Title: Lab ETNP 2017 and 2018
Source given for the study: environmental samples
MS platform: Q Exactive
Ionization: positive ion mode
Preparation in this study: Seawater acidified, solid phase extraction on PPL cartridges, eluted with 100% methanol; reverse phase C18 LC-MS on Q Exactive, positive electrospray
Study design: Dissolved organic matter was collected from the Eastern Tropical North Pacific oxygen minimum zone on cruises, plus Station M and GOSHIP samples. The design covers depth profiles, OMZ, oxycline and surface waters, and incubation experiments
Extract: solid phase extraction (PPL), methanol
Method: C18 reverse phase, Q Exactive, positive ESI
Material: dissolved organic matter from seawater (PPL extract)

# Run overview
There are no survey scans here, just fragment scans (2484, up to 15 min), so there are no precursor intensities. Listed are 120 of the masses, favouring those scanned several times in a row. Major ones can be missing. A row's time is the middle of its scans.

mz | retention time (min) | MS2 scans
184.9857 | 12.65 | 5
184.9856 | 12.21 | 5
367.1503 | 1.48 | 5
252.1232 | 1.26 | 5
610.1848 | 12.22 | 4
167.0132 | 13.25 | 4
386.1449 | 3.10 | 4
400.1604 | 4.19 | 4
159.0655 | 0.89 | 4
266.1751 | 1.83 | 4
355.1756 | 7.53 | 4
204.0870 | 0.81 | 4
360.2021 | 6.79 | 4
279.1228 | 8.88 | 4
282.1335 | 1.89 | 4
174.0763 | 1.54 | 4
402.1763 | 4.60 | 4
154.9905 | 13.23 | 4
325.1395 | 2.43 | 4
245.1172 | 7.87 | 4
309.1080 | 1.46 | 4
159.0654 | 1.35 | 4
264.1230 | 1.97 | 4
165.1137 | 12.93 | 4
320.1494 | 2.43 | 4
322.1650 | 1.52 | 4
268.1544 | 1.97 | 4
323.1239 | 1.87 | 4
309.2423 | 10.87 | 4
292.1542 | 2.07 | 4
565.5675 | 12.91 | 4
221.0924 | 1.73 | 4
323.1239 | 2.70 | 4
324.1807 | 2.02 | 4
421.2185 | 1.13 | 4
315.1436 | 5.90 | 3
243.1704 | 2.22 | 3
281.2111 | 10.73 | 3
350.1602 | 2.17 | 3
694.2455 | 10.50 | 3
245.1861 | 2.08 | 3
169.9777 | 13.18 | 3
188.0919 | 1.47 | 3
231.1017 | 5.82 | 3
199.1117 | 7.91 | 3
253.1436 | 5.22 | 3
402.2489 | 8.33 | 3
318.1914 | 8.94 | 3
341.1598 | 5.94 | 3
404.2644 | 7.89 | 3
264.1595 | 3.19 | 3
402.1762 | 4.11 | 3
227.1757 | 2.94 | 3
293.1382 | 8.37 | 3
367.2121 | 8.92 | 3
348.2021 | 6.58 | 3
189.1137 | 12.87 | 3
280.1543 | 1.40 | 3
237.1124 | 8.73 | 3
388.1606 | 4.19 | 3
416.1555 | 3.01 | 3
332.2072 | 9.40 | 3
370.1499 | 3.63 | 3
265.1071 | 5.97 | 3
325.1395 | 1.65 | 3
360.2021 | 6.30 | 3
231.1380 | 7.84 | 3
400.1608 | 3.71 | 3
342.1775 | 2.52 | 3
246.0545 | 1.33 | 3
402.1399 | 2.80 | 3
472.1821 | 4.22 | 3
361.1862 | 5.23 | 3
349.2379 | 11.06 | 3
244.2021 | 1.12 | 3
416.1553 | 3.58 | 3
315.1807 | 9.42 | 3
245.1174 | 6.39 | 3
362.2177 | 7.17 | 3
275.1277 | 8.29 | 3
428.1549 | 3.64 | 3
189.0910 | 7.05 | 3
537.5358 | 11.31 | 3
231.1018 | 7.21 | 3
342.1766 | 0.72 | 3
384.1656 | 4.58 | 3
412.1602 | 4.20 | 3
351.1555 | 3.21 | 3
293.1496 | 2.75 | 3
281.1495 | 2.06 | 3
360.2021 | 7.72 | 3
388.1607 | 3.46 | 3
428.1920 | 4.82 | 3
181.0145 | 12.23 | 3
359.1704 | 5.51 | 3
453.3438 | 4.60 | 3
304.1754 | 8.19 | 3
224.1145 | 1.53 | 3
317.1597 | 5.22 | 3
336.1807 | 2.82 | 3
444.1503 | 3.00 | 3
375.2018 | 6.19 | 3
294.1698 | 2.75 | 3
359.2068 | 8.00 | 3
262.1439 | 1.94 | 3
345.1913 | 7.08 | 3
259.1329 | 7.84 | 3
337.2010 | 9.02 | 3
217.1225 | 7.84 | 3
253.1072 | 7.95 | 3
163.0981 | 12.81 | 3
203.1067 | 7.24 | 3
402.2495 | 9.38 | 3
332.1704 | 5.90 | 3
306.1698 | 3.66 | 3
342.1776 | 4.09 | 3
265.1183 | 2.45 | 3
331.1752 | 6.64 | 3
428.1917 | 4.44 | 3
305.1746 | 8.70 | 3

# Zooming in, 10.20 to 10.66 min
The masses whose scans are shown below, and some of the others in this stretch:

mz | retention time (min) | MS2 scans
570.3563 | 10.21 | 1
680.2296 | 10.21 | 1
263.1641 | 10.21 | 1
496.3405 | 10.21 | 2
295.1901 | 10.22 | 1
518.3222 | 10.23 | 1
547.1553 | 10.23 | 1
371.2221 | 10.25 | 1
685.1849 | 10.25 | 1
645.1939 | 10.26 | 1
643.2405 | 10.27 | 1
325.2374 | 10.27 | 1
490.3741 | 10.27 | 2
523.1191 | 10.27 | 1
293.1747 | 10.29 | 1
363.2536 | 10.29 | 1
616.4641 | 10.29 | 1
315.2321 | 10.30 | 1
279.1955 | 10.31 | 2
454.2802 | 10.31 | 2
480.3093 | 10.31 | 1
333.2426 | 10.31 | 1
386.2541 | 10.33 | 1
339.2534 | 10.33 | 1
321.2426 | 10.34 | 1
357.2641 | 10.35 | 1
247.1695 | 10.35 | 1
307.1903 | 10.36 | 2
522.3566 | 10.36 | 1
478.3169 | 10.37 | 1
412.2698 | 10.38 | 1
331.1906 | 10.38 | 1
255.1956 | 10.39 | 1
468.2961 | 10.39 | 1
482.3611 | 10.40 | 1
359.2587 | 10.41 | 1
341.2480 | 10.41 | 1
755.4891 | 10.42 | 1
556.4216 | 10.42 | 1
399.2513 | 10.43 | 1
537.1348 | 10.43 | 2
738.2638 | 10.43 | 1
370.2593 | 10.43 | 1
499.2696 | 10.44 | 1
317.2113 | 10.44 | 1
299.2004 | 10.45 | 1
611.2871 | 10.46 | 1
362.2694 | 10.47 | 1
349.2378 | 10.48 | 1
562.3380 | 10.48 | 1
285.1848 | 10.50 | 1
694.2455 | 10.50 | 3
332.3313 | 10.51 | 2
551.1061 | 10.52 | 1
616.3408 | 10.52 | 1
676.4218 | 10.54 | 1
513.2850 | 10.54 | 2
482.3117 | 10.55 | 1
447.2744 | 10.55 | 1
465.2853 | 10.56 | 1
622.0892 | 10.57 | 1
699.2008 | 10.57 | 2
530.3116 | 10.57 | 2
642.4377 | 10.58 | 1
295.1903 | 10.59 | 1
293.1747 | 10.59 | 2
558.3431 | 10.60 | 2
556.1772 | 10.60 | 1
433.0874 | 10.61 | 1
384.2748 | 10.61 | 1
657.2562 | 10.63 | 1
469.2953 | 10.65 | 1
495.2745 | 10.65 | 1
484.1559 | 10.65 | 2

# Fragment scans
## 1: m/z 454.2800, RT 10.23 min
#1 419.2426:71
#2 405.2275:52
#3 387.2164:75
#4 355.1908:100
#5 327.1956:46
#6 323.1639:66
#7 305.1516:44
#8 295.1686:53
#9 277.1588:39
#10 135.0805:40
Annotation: Ion C24H40NO7+, likely [M+NH4]+ of C24H36O7; structure open. Confidence 0.98.
Fragment ions:
- m/z 135.0805 C9H11O+
- m/z 323.1639 C21H23O3+
- m/z 327.1956 C21H27O3+
- m/z 355.1908 C22H27O4+
- m/z 387.2164 C23H31O5+
- m/z 405.2275 C23H33O6+
- m/z 419.2426 C24H35O6+ (loss of H2O + NH3)

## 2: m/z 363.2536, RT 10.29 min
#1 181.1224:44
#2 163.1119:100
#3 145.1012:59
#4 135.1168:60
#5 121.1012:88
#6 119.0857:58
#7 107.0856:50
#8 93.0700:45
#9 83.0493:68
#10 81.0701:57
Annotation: Ion C22H35O4+, likely [M+H]+ of C22H34O4; structure open. Confidence 0.71.
Fragment ions:
- m/z 81.0701 C6H9+
- m/z 83.0493 C5H7O+
- m/z 93.0700 C7H9+
- m/z 107.0856 C8H11+
- m/z 119.0857 C9H11+
- m/z 121.1012 C9H13+
- m/z 135.1168 C10H15+
- m/z 145.1012 C11H13+
- m/z 163.1119 C11H15O+
- m/z 181.1224 C11H17O2+

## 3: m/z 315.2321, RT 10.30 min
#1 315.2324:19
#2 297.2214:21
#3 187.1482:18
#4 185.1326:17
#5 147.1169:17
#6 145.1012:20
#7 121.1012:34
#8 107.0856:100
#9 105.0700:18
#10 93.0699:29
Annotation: Composition C21H31O2+; not identified further. Confidence 1.00.
Fragment ions:
- m/z 93.0699 C7H9+
- m/z 105.0700 C8H9+
- m/z 107.0856 C8H11+
- m/z 121.1012 C9H13+
- m/z 145.1012 C11H13+
- m/z 147.1169 C11H15+
- m/z 185.1326 C14H17+
- m/z 187.1482 C14H19+
- m/z 297.2214 C21H29O+ (loss of H2O)
- m/z 315.2324 precursor

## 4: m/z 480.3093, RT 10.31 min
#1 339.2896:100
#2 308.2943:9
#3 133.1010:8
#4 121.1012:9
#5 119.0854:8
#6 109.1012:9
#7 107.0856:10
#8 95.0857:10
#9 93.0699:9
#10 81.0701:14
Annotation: Fragments are those of a lysophosphatidylethanolamine. Mass fits LPE 18:1, C23H46NO7P, as [M+H]+.
Fragment ions:
- m/z 81.0701 C6H9+
- m/z 93.0699 C7H9+
- m/z 95.0857 C7H11+
- m/z 107.0856 C8H11+
- m/z 109.1012 C8H13+
- m/z 119.0854 C9H11+
- m/z 121.1012 C9H13+
- m/z 133.1010 C10H13+
- m/z 308.2943 C20H38NO+
- m/z 339.2896 C21H39O3+

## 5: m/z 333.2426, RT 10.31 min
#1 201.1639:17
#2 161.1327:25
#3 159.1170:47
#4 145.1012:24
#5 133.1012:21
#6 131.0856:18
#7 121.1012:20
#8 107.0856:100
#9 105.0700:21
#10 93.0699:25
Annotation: Ion C21H33O3+, likely [M+H]+ of C21H32O3; structure open. Confidence 0.84.
Fragment ions:
- m/z 93.0699 C7H9+
- m/z 105.0700 C8H9+
- m/z 107.0856 C8H11+
- m/z 121.1012 C9H13+
- m/z 131.0856 C10H11+
- m/z 133.1012 C10H13+
- m/z 145.1012 C11H13+
- m/z 159.1170 C12H15+
- m/z 161.1327 C12H17+
- m/z 201.1639 C15H21+

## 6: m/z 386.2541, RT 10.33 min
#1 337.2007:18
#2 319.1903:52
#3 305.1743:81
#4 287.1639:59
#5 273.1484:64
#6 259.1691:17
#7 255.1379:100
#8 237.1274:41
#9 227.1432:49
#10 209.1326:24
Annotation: Ion C20H36NO6+, likely [M+NH4]+ of C20H32O6; structure open. Confidence 0.91.
Fragment ions:
- m/z 209.1326 C16H17+
- m/z 255.1379 C17H19O2+
- m/z 259.1691 C17H23O2+
- m/z 273.1484 C17H21O3+
- m/z 287.1639 C18H23O3+
- m/z 305.1743 C18H25O4+
- m/z 319.1903 C19H27O4+
- m/z 337.2007 C19H29O5+

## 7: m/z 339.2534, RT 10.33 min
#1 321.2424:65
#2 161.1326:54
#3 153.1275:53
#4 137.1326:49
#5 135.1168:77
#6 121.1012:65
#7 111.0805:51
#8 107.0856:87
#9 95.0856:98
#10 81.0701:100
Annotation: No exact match. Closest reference: FA 20:3 ([M+H]+ 307.2632), shifted by +31.9898 (+O2). Likely C20H34O4, observed as [M+H]+. The formula is firmer than the structure.
Fragment ions:
- m/z 81.0701 C6H9+
- m/z 95.0856 C7H11+
- m/z 107.0856 C8H11+
- m/z 111.0805 C7H11O+
- m/z 121.1012 C9H13+
- m/z 135.1168 C10H15+
- m/z 137.1326 C10H17+
- m/z 153.1275 C10H17O+
- m/z 161.1326 C12H17+
- m/z 321.2424 C20H33O3+ (loss of H2O)

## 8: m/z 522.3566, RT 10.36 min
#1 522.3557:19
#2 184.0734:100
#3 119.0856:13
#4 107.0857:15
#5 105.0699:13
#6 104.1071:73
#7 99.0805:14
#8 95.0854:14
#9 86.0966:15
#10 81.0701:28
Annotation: Level 3: LPC 18:1 | C26H52NO7P | [M+H]+.
Fragment ions:
- m/z 81.0701 C6H9+
- m/z 86.0966 C5H12N+
- m/z 95.0854 C7H11+
- m/z 99.0805 C6H11O+
- m/z 104.1071 C5H14NO+
- m/z 105.0699 C8H9+
- m/z 107.0857 C8H11+
- m/z 119.0856 C9H11+
- m/z 184.0734 C5H15NO4P+
- m/z 522.3557 precursor

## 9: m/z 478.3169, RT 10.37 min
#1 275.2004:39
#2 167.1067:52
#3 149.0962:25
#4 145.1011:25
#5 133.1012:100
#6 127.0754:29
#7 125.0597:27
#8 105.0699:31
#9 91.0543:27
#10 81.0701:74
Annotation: Composition C27H44NO6+; not identified further. Confidence 0.99.
Fragment ions:
- m/z 81.0701 C6H9+
- m/z 91.0543 C7H7+
- m/z 105.0699 C8H9+
- m/z 125.0597 C7H9O2+
- m/z 127.0754 C7H11O2+
- m/z 133.1012 C10H13+
- m/z 145.1011 C11H13+
- m/z 149.0962 C10H13O+
- m/z 167.1067 C10H15O2+
- m/z 275.2004 C18H27O2+

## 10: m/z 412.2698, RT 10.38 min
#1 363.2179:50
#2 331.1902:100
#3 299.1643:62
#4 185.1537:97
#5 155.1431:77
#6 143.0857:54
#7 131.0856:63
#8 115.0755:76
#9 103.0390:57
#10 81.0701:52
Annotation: Composition C22H38NO6+; not identified further. Confidence 0.99.
Fragment ions:
- m/z 81.0701 C6H9+
- m/z 103.0390 C4H7O3+
- m/z 115.0755 C6H11O2+
- m/z 131.0856 C10H11+
- m/z 143.0857 C11H11+
- m/z 155.1431 C10H19O+
- m/z 185.1537 C11H21O2+
- m/z 299.1643 C19H23O3+
- m/z 331.1902 C20H27O4+
- m/z 363.2179 C21H31O5+

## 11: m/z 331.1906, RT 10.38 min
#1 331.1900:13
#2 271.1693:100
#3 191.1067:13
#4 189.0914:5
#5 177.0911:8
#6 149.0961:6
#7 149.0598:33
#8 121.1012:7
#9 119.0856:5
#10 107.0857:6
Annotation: Composition C20H27O4+; not identified further. Confidence 1.00.
Fragment ions:
- m/z 107.0857 C8H11+
- m/z 119.0856 C9H11+
- m/z 121.1012 C9H13+
- m/z 149.0598 C9H9O2+
- m/z 149.0961 C10H13O+
- m/z 177.0911 C11H13O2+
- m/z 189.0914 C12H13O2+
- m/z 191.1067 C12H15O2+
- m/z 271.1693 C18H23O2+ (loss of C2H4O2)
- m/z 331.1900 precursor

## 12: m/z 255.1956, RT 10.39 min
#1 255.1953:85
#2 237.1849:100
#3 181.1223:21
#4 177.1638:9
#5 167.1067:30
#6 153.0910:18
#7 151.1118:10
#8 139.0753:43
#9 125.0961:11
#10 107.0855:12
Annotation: Ion C15H27O3+, likely [M+H]+ of C15H26O3; structure open. Confidence 0.98.
Fragment ions:
- m/z 107.0855 C8H11+
- m/z 125.0961 C8H13O+
- m/z 139.0753 C8H11O2+
- m/z 151.1118 C10H15O+
- m/z 153.0910 C9H13O2+
- m/z 167.1067 C10H15O2+ (loss of C5H12O)
- m/z 177.1638 C13H21+ (loss of C2H6O3)
- m/z 181.1223 C11H17O2+ (loss of C4H10O)
- m/z 237.1849 C15H25O2+ (loss of H2O)
- m/z 255.1953 precursor

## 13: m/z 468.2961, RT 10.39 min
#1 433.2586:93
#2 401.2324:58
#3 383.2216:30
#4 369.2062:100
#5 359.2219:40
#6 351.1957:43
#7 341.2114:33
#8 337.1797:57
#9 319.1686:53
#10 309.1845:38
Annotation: Best ion formula, uncertain: C25H42NO7+. Confidence 0.88.
Fragment ions:
- m/z 337.1797 C22H25O3+
- m/z 341.2114 C22H29O3+
- m/z 351.1957 C23H27O3+
- m/z 359.2219 C22H31O4+
- m/z 369.2062 C23H29O4+
- m/z 383.2216 C24H31O4+
- m/z 401.2324 C24H33O5+
- m/z 433.2586 C25H37O6+ (loss of H2O + NH3)

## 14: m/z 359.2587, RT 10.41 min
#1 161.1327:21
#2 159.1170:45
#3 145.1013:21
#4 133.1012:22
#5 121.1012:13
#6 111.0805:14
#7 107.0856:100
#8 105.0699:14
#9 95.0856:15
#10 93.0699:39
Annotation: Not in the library, but it fragments like Bufalin (CC12CCC(O)CC1CCC1C2CCC2(C)C(c3ccc(=O)oc3)CCC12O) offset by -27.9949 = -CO. So [M+H]+ of C23H34O3. Treat the relationship as a lead only.
Fragment ions:
- m/z 93.0699 C7H9+
- m/z 95.0856 C7H11+
- m/z 105.0699 C8H9+
- m/z 107.0856 C8H11+
- m/z 121.1012 C9H13+
- m/z 133.1012 C10H13+
- m/z 145.1013 C11H13+
- m/z 159.1170 C12H15+
- m/z 161.1327 C12H17+

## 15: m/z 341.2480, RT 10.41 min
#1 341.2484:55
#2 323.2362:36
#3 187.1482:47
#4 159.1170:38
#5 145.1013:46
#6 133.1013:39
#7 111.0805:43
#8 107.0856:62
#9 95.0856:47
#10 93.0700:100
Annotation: Elutes with scan 14, and the two masses fit one molecule, C23H34O3, as [M+H]+ there and [M+H-H2O]+ here. So this ion is probably C23H33O2+.
Fragment ions:
- m/z 93.0700 C7H9+
- m/z 95.0856 C7H11+
- m/z 107.0856 C8H11+
- m/z 111.0805 C7H11O+
- m/z 133.1013 C10H13+
- m/z 145.1013 C11H13+
- m/z 159.1170 C12H15+
- m/z 187.1482 C14H19+
- m/z 323.2362 C23H31O+ (loss of H2O)
- m/z 341.2484 precursor

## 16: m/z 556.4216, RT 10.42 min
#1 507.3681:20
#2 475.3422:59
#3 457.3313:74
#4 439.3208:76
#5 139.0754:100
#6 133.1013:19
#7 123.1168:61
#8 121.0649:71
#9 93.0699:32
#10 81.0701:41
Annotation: Ion C31H58NO7+, likely [M+NH4]+ of C31H54O7; structure open. Confidence 0.97.
Fragment ions:
- m/z 81.0701 C6H9+
- m/z 93.0699 C7H9+
- m/z 121.0649 C8H9O+
- m/z 123.1168 C9H15+
- m/z 133.1013 C10H13+
- m/z 139.0754 C8H11O2+
- m/z 439.3208 C29H43O3+
- m/z 457.3313 C29H45O4+
- m/z 475.3422 C29H47O5+
- m/z 507.3681 C30H51O6+

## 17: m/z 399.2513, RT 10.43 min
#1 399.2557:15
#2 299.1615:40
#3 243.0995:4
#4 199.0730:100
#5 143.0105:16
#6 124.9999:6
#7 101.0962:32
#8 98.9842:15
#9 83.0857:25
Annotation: Tentative: Tri(butoxyethyl)phosphate (C18H39O7P, [M+H]+), C(CCC)OCCOP(=O)(OCCOCCCC)OCCOCCCC, or a close isomer.
Fragment ions:
- m/z 83.0857 C6H11+
- m/z 98.9842 H4O4P+
- m/z 101.0962 C6H13O+
- m/z 124.9999 C2H6O4P+
- m/z 143.0105 C2H8O5P+
- m/z 199.0730 C6H16O5P+
- m/z 243.0995 C8H20O6P+
- m/z 299.1615 C12H28O6P+

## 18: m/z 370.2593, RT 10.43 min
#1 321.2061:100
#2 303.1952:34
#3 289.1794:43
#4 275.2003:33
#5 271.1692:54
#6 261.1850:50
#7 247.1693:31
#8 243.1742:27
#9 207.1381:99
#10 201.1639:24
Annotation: Ion C20H36NO5+, likely [M+NH4]+ of C20H32O5; structure open. Confidence 1.00.
Fragment ions:
- m/z 201.1639 C15H21+
- m/z 207.1381 C13H19O2+
- m/z 243.1742 C17H23O+
- m/z 261.1850 C17H25O2+
- m/z 271.1692 C18H23O2+
- m/z 275.2003 C18H27O2+
- m/z 289.1794 C18H25O3+
- m/z 303.1952 C19H27O3+
- m/z 321.2061 C19H29O4+

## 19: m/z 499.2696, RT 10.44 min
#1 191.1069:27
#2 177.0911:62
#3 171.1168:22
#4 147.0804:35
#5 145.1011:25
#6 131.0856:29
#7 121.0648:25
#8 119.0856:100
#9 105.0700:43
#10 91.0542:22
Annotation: Composition C29H39O7+; not identified further. Confidence 0.97.
Fragment ions:
- m/z 91.0542 C7H7+
- m/z 105.0700 C8H9+
- m/z 119.0856 C9H11+
- m/z 121.0648 C8H9O+
- m/z 131.0856 C10H11+
- m/z 145.1011 C11H13+
- m/z 147.0804 C10H11O+
- m/z 171.1168 C13H15+
- m/z 177.0911 C11H13O2+
- m/z 191.1069 C12H15O2+

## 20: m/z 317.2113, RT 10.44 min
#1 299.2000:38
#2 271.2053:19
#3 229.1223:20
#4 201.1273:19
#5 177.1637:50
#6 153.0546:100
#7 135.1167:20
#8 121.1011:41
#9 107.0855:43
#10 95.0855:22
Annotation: Composition C20H29O3+; not identified further. Confidence 1.00.
Fragment ions:
- m/z 95.0855 C7H11+
- m/z 107.0855 C8H11+
- m/z 121.1011 C9H13+
- m/z 135.1167 C10H15+
- m/z 153.0546 C8H9O3+
- m/z 177.1637 C13H21+
- m/z 201.1273 C14H17O+
- m/z 229.1223 C15H17O2+ (loss of C5H12O)
- m/z 271.2053 C19H27O+ (loss of CH2O2)
- m/z 299.2000 C20H27O2+ (loss of H2O)

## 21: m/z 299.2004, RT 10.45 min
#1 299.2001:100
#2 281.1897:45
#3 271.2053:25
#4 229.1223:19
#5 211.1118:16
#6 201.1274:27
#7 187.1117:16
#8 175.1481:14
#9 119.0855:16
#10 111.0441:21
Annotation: Composition C20H27O2+; not identified further. Confidence 1.00.
Fragment ions:
- m/z 111.0441 C6H7O2+
- m/z 119.0855 C9H11+
- m/z 175.1481 C13H19+
- m/z 187.1117 C13H15O+
- m/z 201.1274 C14H17O+ (loss of C6H10O)
- m/z 211.1118 C15H15O+ (loss of C5H12O)
- m/z 229.1223 C15H17O2+ (loss of C5H10)
- m/z 271.2053 C19H27O+ (loss of CO)
- m/z 281.1897 C20H25O+ (loss of H2O)
- m/z 299.2001 precursor

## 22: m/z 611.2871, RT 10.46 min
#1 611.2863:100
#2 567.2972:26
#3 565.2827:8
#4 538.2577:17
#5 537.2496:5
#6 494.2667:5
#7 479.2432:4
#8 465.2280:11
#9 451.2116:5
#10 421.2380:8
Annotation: Ion C35H39N4O6+, likely [M+H]+ of C35H38N4O6; structure open. Confidence 0.97.
Fragment ions:
- m/z 537.2496 C32H33N4O4+ (loss of C3H6O2)
- m/z 565.2827 C34H37N4O4+ (loss of CH2O2)
- m/z 567.2972 C34H39N4O4+ (loss of CO2)
- m/z 611.2863 precursor
Structure candidates for C35H38N4O6 [M+H]+, most likely first:
- CCC1=C(C)C2=NC1=CC1=NC(=C(CC(=O)OC)C3=NC(=CC4=NC(=C2)C(CC)=C4C)C(C)C3CCC(=O)O)C(C(=O)O)=C1C (in silico) (6%)
- CCC1c2cc3[nH]c4c(c3C)C(=O)C(C(=O)O)c4c3nc(cc4[nH]c(cc(n2)C1C)c(C(C)=O)c4C)C(C)C3CCC(=O)OC (6%)
- none of these (88%)

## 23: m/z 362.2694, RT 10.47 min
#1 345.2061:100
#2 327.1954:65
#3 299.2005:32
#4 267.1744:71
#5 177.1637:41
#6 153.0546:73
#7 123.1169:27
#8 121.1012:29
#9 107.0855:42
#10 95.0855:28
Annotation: Best ion formula, uncertain: C22H36NO3+. Confidence 0.81.
Fragment ions:
- m/z 95.0855 C7H11+
- m/z 107.0855 C8H11+
- m/z 121.1012 C9H13+
- m/z 123.1169 C9H15+
- m/z 153.0546 C8H9O3+
- m/z 177.1637 C13H21+
- m/z 267.1744 C19H23O+
- m/z 299.2005 C20H27O2+

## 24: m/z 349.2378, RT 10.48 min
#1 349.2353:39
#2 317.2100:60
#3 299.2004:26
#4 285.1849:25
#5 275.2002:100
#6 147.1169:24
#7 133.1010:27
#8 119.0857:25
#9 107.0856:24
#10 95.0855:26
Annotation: Composition C21H33O4+; not identified further. Confidence 1.00.
Fragment ions:
- m/z 95.0855 C7H11+
- m/z 107.0856 C8H11+
- m/z 119.0857 C9H11+
- m/z 133.1010 C10H13+
- m/z 147.1169 C11H15+
- m/z 275.2002 C18H27O2+ (loss of C3H6O2)
- m/z 285.1849 C19H25O2+
- m/z 299.2004 C20H27O2+
- m/z 349.2353 precursor

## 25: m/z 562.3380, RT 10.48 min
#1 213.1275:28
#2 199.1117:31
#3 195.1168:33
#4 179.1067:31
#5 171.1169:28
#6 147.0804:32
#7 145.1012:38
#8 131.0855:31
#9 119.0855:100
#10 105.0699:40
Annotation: Composition C31H48NO8+; not identified further. Confidence 1.00.
Fragment ions:
- m/z 105.0699 C8H9+
- m/z 119.0855 C9H11+
- m/z 131.0855 C10H11+
- m/z 145.1012 C11H13+
- m/z 147.0804 C10H11O+
- m/z 171.1169 C13H15+
- m/z 179.1067 C11H15O2+
- m/z 195.1168 C15H15+
- m/z 199.1117 C14H15O+
- m/z 213.1275 C15H17O+

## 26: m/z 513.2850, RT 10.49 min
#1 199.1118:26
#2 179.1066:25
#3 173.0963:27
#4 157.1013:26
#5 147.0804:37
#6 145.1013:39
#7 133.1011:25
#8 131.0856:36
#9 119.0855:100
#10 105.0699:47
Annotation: Composition C30H41O7+; not identified further. Confidence 0.99.
Fragment ions:
- m/z 105.0699 C8H9+
- m/z 119.0855 C9H11+
- m/z 131.0856 C10H11+
- m/z 133.1011 C10H13+
- m/z 145.1013 C11H13+
- m/z 147.0804 C10H11O+
- m/z 157.1013 C12H13+
- m/z 173.0963 C12H13O+
- m/z 179.1066 C11H15O2+
- m/z 199.1118 C14H15O+

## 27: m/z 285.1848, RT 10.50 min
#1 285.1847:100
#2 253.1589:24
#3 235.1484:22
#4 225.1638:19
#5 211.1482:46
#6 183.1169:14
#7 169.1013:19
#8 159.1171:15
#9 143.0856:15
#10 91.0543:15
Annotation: Composition C19H25O2+; not identified further. Confidence 1.00.
Fragment ions:
- m/z 91.0543 C7H7+
- m/z 143.0856 C11H11+
- m/z 159.1171 C12H15+
- m/z 169.1013 C13H13+
- m/z 183.1169 C14H15+
- m/z 211.1482 C16H19+ (loss of C3H6O2)
- m/z 225.1638 C17H21+ (loss of C2H4O2)
- m/z 235.1484 C18H19+
- m/z 253.1589 C18H21O+ (loss of CH4O)
- m/z 285.1847 precursor

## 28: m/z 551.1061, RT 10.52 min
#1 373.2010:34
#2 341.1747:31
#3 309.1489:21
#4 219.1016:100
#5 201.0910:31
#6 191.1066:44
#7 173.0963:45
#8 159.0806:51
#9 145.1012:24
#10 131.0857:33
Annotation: By mass alone: 145.1012 C11H13+, 131.0857 C10H11+. Formula: undetermined. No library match.

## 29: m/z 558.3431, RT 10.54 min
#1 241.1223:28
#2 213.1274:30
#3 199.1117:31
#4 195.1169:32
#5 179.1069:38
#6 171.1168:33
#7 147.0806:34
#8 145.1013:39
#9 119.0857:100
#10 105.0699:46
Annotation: Ion C32H48NO7+, likely [M+NH4]+ of C32H44O7; structure open. Confidence 0.86.
Fragment ions:
- m/z 105.0699 C8H9+
- m/z 119.0857 C9H11+
- m/z 145.1013 C11H13+
- m/z 147.0806 C10H11O+
- m/z 171.1168 C13H15+
- m/z 179.1069 C11H15O2+
- m/z 195.1169 C15H15+
- m/z 199.1117 C14H15O+
- m/z 213.1274 C15H17O+
- m/z 241.1223 C16H17O2+

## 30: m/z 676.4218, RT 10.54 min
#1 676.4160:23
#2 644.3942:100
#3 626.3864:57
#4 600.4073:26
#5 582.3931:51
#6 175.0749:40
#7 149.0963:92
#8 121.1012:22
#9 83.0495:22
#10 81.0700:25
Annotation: Precursor loses CH4O to 644.3942. Tentative formulas, best first: C41H58NO7+ 0.50. If right, neutral C41H57NO7, [M+H]+. If C41H58NO7+: assigned product ions: 644.3942 C40H54NO6+, 626.3864 C40H52NO5+, 582.3931 C39H52NO3+, 175.0749 C11H11O2+, 149.0963 C10H13O+, 121.1012 C9H13+, 83.0495 C5H7O+, 81.0700 C6H9+. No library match.

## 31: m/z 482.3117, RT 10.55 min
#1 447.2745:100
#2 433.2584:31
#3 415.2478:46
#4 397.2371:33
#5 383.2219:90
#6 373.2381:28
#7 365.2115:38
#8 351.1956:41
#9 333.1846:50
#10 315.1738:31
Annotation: Ion C26H44NO7+, likely [M+NH4]+ of C26H40O7; structure open. Confidence 0.99.
Fragment ions:
- m/z 351.1956 C23H27O3+
- m/z 365.2115 C24H29O3+
- m/z 373.2381 C23H33O4+
- m/z 383.2219 C24H31O4+
- m/z 397.2371 C25H33O4+
- m/z 415.2478 C25H35O5+
- m/z 433.2584 C25H37O6+
- m/z 447.2745 C26H39O6+ (loss of H2O + NH3)

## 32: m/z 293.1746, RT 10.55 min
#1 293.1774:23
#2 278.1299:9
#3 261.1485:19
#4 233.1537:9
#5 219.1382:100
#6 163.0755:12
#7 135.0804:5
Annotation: Composition C17H25O4+; not identified further. Confidence 1.00.
Fragment ions:
- m/z 135.0804 C9H11O+
- m/z 163.0755 C10H11O2+
- m/z 219.1382 C14H19O2+ (loss of C3H6O2)
- m/z 233.1537 C15H21O2+ (loss of C2H4O2)
- m/z 261.1485 C16H21O3+ (loss of CH4O)
- m/z 293.1774 precursor

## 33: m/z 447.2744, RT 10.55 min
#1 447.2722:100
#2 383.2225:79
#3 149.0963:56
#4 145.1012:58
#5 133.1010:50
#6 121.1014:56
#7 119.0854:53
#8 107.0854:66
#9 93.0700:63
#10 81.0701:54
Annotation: Appears at about the same time as scan 31, and together they fit one molecule, C26H40O7, as [M+NH4]+ there and [M+H-H2O]+ here. The ion is then C26H39O6+.
Fragment ions:
- m/z 81.0701 C6H9+
- m/z 93.0700 C7H9+
- m/z 107.0854 C8H11+
- m/z 119.0854 C9H11+
- m/z 121.1014 C9H13+
- m/z 133.1010 C10H13+
- m/z 145.1012 C11H13+
- m/z 149.0963 C10H13O+
- m/z 383.2225 C24H31O4+
- m/z 447.2722 precursor

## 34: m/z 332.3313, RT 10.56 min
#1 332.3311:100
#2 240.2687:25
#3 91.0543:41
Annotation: [M]+ of C23H42N: Benzyl-dimethyl-tetradecylammonium, CCCCCCCCCCCCCC[N+](C)(C)Cc1ccccc1, or an isomer much like it. Confidence 0.97.
Fragment ions:
- m/z 91.0543 C7H7+
- m/z 240.2687 C16H34N+ (loss of C7H8)
- m/z 332.3311 precursor

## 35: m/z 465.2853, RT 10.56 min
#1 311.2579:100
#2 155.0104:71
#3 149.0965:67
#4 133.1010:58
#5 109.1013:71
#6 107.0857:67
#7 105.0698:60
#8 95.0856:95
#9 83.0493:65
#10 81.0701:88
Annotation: Ion C26H41O7+, likely [M+H]+ of C26H40O7; structure open. Confidence 0.71.
Fragment ions:
- m/z 81.0701 C6H9+
- m/z 83.0493 C5H7O+
- m/z 95.0856 C7H11+
- m/z 105.0698 C8H9+
- m/z 107.0857 C8H11+
- m/z 109.1013 C8H13+
- m/z 133.1010 C10H13+
- m/z 149.0965 C10H13O+
- m/z 311.2579 C19H35O3+

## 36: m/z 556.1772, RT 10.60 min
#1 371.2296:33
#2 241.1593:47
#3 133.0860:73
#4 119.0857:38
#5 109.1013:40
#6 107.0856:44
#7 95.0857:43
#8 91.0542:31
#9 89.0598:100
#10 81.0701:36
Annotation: By mass alone: 133.0860 C6H13O3+, 119.0857 C9H11+, 109.1013 C8H13+, 107.0856 C8H11+, 95.0857 C7H11+, 91.0542 C7H7+, 89.0598 C4H9O2+, 81.0701 C6H9+. Formula: undetermined. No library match.

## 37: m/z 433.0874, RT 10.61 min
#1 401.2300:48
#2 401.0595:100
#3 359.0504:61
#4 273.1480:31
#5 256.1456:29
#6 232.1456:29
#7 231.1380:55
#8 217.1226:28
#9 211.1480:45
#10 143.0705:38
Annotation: By mass alone: 143.0705 C7H11O3+. Formula: undetermined. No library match.

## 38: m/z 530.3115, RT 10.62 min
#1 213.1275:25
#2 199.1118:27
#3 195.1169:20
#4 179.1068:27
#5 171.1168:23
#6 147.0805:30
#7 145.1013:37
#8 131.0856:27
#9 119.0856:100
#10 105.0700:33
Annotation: Ion C30H44NO7+, likely [M+NH4]+ of C30H40O7; structure open. Confidence 0.96.
Fragment ions:
- m/z 105.0700 C8H9+
- m/z 119.0856 C9H11+
- m/z 131.0856 C10H11+
- m/z 145.1013 C11H13+
- m/z 147.0805 C10H11O+
- m/z 171.1168 C13H15+
- m/z 179.1068 C11H15O2+
- m/z 195.1169 C15H15+
- m/z 199.1118 C14H15O+
- m/z 213.1275 C15H17O+

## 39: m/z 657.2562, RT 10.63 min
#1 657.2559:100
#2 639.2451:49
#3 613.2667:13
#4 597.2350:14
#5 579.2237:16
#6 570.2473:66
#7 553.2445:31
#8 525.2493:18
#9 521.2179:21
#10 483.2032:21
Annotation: Precursor loses H2O to 639.2451, CO2 to 613.2667, C2H4O2 to 597.2350. Tentative formulas, best first: C34H41O13+ 0.68; C35H37N4O9+ 0.22. If right, neutral C34H40O13, [M+H]+. If C34H41O13+: assigned ions: 639.2451 C34H39O12+, 613.2667 C33H41O11+, 597.2350 C32H37O11+, 579.2237 C32H35O10+, 553.2445 C31H37O9+, 525.2493 C30H37O8+, 521.2179 C30H33O8+, 483.2032 C27H31O8+. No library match.

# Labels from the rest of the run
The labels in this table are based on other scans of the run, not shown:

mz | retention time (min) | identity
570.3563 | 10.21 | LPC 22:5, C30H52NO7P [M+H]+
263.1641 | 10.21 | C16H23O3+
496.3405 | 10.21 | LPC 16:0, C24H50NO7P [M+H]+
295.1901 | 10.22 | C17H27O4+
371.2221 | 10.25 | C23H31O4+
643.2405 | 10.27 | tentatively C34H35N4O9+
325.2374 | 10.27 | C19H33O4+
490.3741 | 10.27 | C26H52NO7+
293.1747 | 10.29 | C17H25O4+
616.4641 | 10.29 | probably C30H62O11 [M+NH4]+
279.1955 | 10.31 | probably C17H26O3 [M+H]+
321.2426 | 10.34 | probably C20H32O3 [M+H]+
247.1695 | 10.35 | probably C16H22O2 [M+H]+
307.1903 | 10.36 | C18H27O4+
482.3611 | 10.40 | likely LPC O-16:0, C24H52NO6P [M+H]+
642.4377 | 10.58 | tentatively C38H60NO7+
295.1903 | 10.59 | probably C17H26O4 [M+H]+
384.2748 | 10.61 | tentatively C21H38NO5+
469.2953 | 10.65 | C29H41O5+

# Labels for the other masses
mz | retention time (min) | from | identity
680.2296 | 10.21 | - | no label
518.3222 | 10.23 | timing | probably [M+Na]+ of the molecule that gives 496.3405 (LPC 16:0)
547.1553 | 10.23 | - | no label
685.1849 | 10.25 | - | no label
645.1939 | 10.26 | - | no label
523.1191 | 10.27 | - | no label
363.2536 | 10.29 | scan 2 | probably C22H34O4 [M+H]+
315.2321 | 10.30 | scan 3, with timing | probably [M+H-H2O]+ of the molecule that gives 333.2426 (C21H32O3)
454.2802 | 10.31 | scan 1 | probably C24H36O7 [M+NH4]+
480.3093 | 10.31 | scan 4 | LPE 18:1, C23H46NO7P [M+H]+
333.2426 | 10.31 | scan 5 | probably C21H32O3 [M+H]+
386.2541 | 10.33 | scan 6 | probably C20H32O6 [M+NH4]+
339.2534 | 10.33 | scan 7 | probably C20H34O4 [M+H]+
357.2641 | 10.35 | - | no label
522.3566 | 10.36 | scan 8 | LPC 18:1, C26H52NO7P [M+H]+
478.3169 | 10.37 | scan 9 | C27H44NO6+
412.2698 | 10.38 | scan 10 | C22H38NO6+
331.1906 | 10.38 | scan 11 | C20H27O4+
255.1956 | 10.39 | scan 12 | probably C15H26O3 [M+H]+
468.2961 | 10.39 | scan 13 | tentatively C25H42NO7+
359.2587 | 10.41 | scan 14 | probably C23H34O3 [M+H]+
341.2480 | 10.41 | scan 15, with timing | probably [M+H-H2O]+ of the molecule that gives 359.2587 (C23H34O3)
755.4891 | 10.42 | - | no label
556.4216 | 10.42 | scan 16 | probably C31H54O7 [M+NH4]+
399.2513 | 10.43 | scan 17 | tentatively Tri(butoxyethyl)phosphate or an isomer, C18H39O7P [M+H]+, usually a lab contaminant
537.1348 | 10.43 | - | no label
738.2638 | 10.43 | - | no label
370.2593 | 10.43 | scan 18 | probably C20H32O5 [M+NH4]+
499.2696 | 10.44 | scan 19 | C29H39O7+
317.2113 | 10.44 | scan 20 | C20H29O3+
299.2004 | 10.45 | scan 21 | C20H27O2+
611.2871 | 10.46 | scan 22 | probably C35H38N4O6 [M+H]+
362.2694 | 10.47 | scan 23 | tentatively C22H36NO3+
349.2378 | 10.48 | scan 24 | C21H33O4+
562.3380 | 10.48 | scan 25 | C31H48NO8+
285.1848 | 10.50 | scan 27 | C19H25O2+
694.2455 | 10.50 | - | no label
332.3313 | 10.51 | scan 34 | Benzyl-dimethyl-tetradecylammonium or an isomer, C23H42N [M]+, usually a lab contaminant
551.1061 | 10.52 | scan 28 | no label
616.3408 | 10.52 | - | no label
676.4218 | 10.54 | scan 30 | no label
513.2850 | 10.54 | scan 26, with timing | probably [M+H]+ of the molecule that gives 530.3116 (C30H40O7)
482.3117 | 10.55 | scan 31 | probably C26H40O7 [M+NH4]+
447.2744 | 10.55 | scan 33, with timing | probably [M+H-H2O]+ of the molecule that gives 482.3117 (C26H40O7)
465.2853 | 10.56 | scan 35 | probably C26H40O7 [M+H]+
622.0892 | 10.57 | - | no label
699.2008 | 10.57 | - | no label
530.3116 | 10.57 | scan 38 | probably C30H40O7 [M+NH4]+
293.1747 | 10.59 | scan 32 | C17H25O4+
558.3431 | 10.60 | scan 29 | probably C32H44O7 [M+NH4]+
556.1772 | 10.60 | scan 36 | no label
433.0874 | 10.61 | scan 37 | no label
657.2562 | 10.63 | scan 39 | no label
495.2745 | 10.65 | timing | probably [M+H-H2O]+ of the molecule that gives 530.3116 (C30H40O7)
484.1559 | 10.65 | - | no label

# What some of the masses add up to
- At 10.21 min, 2 masses probably come from one molecule, LPC 16:0 (C24H50NO7P): 496.3405 [M+H]+ and 518.3222 [M+Na]+.
- At 10.31 min, 2 masses probably come from one molecule, C21H32O3: 333.2426 [M+H]+ and 315.2321 [M+H-H2O]+.
- At 10.41 min, 2 masses probably come from one molecule, C23H34O3: 359.2587 [M+H]+ and 341.2480 [M+H-H2O]+.
- At 10.55 min, 2 masses probably come from one molecule, C26H40O7: 482.3117 [M+NH4]+ and 447.2744 [M+H-H2O]+.
- At 10.57 min, 3 masses probably come from one molecule, C30H40O7: 530.3116 [M+NH4]+, 513.2850 [M+H]+ and 495.2745 [M+H-H2O]+.